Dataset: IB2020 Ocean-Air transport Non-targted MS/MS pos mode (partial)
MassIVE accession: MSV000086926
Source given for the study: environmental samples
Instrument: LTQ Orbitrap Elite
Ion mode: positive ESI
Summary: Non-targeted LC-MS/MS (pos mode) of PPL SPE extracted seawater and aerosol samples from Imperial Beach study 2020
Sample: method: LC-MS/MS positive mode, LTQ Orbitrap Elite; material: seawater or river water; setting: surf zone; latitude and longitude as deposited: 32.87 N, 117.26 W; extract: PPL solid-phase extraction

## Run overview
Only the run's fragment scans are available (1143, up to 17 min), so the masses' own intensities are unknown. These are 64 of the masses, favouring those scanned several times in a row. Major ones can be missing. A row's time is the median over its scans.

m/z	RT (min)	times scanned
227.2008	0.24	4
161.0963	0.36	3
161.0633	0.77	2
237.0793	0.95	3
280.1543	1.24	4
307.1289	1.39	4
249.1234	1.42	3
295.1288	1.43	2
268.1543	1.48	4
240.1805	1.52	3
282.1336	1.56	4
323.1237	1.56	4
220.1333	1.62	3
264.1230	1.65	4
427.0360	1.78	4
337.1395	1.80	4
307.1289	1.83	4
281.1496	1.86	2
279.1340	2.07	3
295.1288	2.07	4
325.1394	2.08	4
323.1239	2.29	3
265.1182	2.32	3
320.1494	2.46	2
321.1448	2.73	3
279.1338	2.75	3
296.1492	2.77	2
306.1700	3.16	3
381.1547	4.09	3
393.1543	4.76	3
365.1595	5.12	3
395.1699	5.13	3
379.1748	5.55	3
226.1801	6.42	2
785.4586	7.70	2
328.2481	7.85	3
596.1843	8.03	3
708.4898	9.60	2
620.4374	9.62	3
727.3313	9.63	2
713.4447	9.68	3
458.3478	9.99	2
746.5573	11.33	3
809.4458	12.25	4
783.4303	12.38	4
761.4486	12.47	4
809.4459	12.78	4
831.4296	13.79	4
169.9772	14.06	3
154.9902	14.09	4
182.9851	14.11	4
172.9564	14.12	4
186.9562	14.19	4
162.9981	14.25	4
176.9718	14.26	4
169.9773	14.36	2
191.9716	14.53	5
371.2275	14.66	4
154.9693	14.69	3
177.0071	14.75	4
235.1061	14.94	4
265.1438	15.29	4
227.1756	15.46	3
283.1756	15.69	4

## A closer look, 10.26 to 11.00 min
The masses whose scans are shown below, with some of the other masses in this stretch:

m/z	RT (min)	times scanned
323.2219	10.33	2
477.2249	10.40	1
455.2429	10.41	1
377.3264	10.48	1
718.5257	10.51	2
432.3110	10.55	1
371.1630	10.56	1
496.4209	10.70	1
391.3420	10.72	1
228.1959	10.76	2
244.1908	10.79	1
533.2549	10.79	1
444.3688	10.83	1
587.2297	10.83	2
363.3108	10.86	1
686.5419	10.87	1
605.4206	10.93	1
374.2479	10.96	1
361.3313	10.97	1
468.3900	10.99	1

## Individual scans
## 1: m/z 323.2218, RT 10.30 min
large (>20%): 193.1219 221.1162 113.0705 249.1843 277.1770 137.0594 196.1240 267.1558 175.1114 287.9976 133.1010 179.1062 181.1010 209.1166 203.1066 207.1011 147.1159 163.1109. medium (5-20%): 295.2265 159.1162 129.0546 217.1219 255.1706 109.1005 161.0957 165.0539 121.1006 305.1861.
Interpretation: Ion formula C19H31O4+; adduct and structure open.
Annotated peaks: 109.1005 C8H13+; 121.1006 C9H13+; 129.0546 C6H9O3+ loss of C13H22O; 133.1010 C10H13+ loss of C9H18O4; 137.0594 C8H9O2+ loss of C11H22O2; 147.1159 C11H15+ loss of C8H16O4; 159.1162 C12H15+ loss of C7H16O4; 161.0957 C11H13O+ loss of C8H18O3; 163.1109 C11H15O+ loss of C8H16O3; 165.0539 C9H9O3+ loss of C10H22O; 175.1114 C12H15O+ loss of C7H16O3; 179.1062 C11H15O2+ loss of C8H16O2; 193.1219 C12H17O2+ loss of C7H14O2; 207.1011 C12H15O3+ loss of C7H16O; 209.1166 C12H17O3+ loss of C7H14O; 221.1162 C13H17O3+ loss of C6H14O; 249.1843 C16H25O2+ loss of C3H6O2; 295.2265 C18H31O3+ loss of CO

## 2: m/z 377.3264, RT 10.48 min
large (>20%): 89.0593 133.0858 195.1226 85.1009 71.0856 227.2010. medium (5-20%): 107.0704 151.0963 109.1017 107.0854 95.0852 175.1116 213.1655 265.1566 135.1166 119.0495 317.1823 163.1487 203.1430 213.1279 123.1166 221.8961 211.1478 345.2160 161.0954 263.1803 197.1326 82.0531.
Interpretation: Likely formula C21H44O5 ([M+H]+, ion C21H45O5+). Likely class: Organooxygen compounds.
Candidates for C21H44O5 [M+H]+, with the chance of each: 2-[2-[2-(2-tridecoxyethoxy)ethoxy]ethoxy]ethanol, CCCCCCCCCCCCCOCCOCCOCCOCCO 0.51; none of these 0.49
Annotated peaks: 71.0856 C5H11+; 85.1009 C6H13+; 95.0852 C7H11+; 107.0704 C4H11O3+; 107.0854 C8H11+; 109.1017 C8H13+; 123.1166 C9H15+; 135.1166 C10H15+; 151.0963 C6H15O4+; 195.1226 C8H19O5+ loss of C13H26

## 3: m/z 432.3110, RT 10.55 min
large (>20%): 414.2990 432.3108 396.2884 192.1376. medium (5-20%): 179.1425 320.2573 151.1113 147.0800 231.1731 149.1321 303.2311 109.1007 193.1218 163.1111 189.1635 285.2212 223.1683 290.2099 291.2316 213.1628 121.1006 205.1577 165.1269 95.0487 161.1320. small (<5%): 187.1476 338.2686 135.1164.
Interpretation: Ion formula C26H42NO4+; adduct and structure open.
Annotated peaks: 95.0487 C6H7O+; 109.1007 C8H13+; 121.1006 C9H13+; 135.1164 C10H15+; 147.0800 C10H11O+; 149.1321 C11H17+; 151.1113 C10H15O+; 161.1320 C12H17+; 163.1111 C11H15O+; 165.1269 C11H17O+; 179.1425 C12H19O+; 187.1476 C14H19+; 189.1635 C14H21+; 192.1376 C12H18NO+; 193.1218 C12H17O2+; 205.1577 C14H21O+; 213.1628 C16H21+; 223.1683 C14H23O2+; 231.1731 C16H23O+; 285.2212 C20H29O+ loss of C6H13NO3; 290.2099 C18H28NO2+ loss of C8H14O2; 291.2316 C19H31O2+ loss of C7H11NO2; 303.2311 C20H31O2+ loss of C6H11NO2; 320.2573 C20H34NO2+ loss of C6H8O2; 338.2686 C20H36NO3+ loss of C6H6O; 396.2884 C26H38NO2+ loss of 2 H2O; 414.2990 C26H40NO3+ loss of H2O; 432.3108 C26H42NO4+ precursor

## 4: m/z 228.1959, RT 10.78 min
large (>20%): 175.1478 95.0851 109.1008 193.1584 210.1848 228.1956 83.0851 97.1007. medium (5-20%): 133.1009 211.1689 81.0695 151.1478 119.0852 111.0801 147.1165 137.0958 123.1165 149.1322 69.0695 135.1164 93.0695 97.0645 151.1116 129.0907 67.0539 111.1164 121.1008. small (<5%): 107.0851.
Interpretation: Ion formula C13H26NO2+; adduct and structure open. Likely class: Fatty Acyls.
Annotated peaks: 67.0539 C5H7+ loss of C8H19NO2; 69.0695 C5H9+ loss of C8H17NO2; 81.0695 C6H9+ loss of C7H17NO2; 83.0851 C6H11+ loss of C7H15NO2; 93.0695 C7H9+; 95.0851 C7H11+ loss of C6H15NO2; 97.0645 C6H9O+ loss of C7H17NO; 97.1007 C7H13+ loss of C6H13NO2; 107.0851 C8H11+; 109.1008 C8H13+ loss of C5H13NO2; 111.0801 C7H11O+ loss of C6H15NO; 111.1164 C8H15+ loss of C5H11NO2; 119.0852 C9H11+; 121.1008 C9H13+; 123.1165 C9H15+ loss of C4H11NO2; 129.0907 C7H13O2+ loss of C6H13N; 133.1009 C10H13+; 135.1164 C10H15+; 147.1165 C11H15+; 149.1322 C11H17+; 151.1116 C10H15O+; 151.1478 C11H19+ loss of C2H7NO2; 175.1478 C13H19+ loss of 2 H2O + NH3; 193.1584 C13H21O+ loss of H2O + NH3; 210.1848 C13H24NO+ loss of H2O; 211.1689 C13H23O2+ loss of NH3; 228.1956 C13H26NO2+ precursor

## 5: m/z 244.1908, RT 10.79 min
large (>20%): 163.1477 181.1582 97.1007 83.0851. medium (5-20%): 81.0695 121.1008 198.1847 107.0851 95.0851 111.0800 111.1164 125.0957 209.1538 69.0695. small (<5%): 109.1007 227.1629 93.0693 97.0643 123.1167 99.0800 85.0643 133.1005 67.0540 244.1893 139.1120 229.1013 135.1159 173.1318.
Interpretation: Ion formula C13H26NO3+; adduct and structure open.
Annotated peaks: 69.0695 C5H9+ loss of C8H17NO3; 81.0695 C6H9+ loss of C7H17NO3; 83.0851 C6H11+ loss of C7H15NO3; 93.0693 C7H9+; 95.0851 C7H11+ loss of C6H15NO3; 97.0643 C6H9O+ loss of C7H17NO2; 97.1007 C7H13+ loss of C6H13NO3; 107.0851 C8H11+; 109.1007 C8H13+ loss of C5H13NO3; 111.0800 C7H11O+ loss of C6H15NO2; 111.1164 C8H15+ loss of C5H11NO3; 121.1008 C9H13+; 123.1167 C9H15+ loss of C4H11NO3; 125.0957 C8H13O+ loss of C5H13NO2; 163.1477 C12H19+; 181.1582 C12H21O+ loss of CH5NO2; 198.1847 C12H24NO+ loss of CH2O2; 209.1538 C13H21O2+ loss of H2O + NH3; 227.1629 C13H23O3+ loss of NH3; 244.1893 C13H26NO3+ precursor

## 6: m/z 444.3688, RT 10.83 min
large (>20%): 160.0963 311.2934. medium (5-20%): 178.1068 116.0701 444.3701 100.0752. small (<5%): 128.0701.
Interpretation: Level 4: C25H50NO5+.
Annotated peaks: 160.0963 C7H14NO3+; 178.1068 C7H16NO4+; 311.2934 C20H39O2+ loss of C5H11NO3; 444.3701 C25H50NO5+ precursor

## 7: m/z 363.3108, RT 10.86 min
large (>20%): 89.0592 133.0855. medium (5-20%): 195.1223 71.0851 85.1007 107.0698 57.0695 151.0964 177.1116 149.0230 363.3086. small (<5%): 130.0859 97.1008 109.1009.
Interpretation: Level 3: C20H42O5 | [M+H]+ | 3,6,9,12-Tetraoxatetracosan-1-ol or isomer | CCCCCCCCCCCCOCCOCCOCCOCCO The spectrum does not place double bonds or branches.
Annotated peaks: 57.0695 C4H9+; 71.0851 C5H11+; 85.1007 C6H13+; 97.1008 C7H13+; 107.0698 C4H11O3+; 151.0964 C6H15O4+; 195.1223 C8H19O5+ loss of C12H24; 363.3086 C20H43O5+ precursor

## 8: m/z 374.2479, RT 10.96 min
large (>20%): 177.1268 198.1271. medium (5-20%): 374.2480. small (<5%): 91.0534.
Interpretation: Ion formula C26H32NO+; adduct and structure open. Likely class: Benzene and substituted derivatives.
Annotated peaks: 177.1268 C12H17O+ loss of C14H15N; 198.1271 C14H16N+ loss of C12H16O; 374.2480 C26H32NO+ precursor

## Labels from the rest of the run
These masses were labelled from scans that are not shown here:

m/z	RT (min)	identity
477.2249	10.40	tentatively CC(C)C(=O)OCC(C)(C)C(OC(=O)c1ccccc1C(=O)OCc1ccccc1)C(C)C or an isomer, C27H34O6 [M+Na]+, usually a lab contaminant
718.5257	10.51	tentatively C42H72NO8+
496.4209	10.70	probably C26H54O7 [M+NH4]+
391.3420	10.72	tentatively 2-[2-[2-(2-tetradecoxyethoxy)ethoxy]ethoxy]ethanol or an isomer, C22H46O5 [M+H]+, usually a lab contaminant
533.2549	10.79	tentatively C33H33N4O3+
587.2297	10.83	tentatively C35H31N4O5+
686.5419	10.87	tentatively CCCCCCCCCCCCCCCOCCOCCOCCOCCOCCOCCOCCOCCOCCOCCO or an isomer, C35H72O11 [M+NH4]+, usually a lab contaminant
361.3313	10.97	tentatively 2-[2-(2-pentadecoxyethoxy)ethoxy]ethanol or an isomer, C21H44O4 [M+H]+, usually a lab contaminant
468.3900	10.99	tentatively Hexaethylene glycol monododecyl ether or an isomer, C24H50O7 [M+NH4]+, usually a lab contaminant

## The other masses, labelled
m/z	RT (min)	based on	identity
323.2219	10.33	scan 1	C19H31O4+
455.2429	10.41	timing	probably [M+H]+ of the molecule that gives 477.2249 (C27H34O6), usually a lab contaminant
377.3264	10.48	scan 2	probably C21H44O5 [M+H]+
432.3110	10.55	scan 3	C26H42NO4+
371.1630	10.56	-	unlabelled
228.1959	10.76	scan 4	C13H26NO2+
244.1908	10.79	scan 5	C13H26NO3+
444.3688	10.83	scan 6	C25H50NO5+
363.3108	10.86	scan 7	tentatively 3,6,9,12-Tetraoxatetracosan-1-ol or an isomer, C20H42O5 [M+H]+, usually a lab contaminant
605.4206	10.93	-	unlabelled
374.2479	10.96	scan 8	C26H32NO+

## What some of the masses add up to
- At 10.40 min, 2 masses probably come from one molecule, tentatively CC(C)C(=O)OCC(C)(C)C(OC(=O)c1ccccc1C(=O)OCc1ccccc1)C(C)C or an isomer (C27H34O6), usually a lab contaminant: 477.2249 [M+Na]+ and 455.2429 [M+H]+.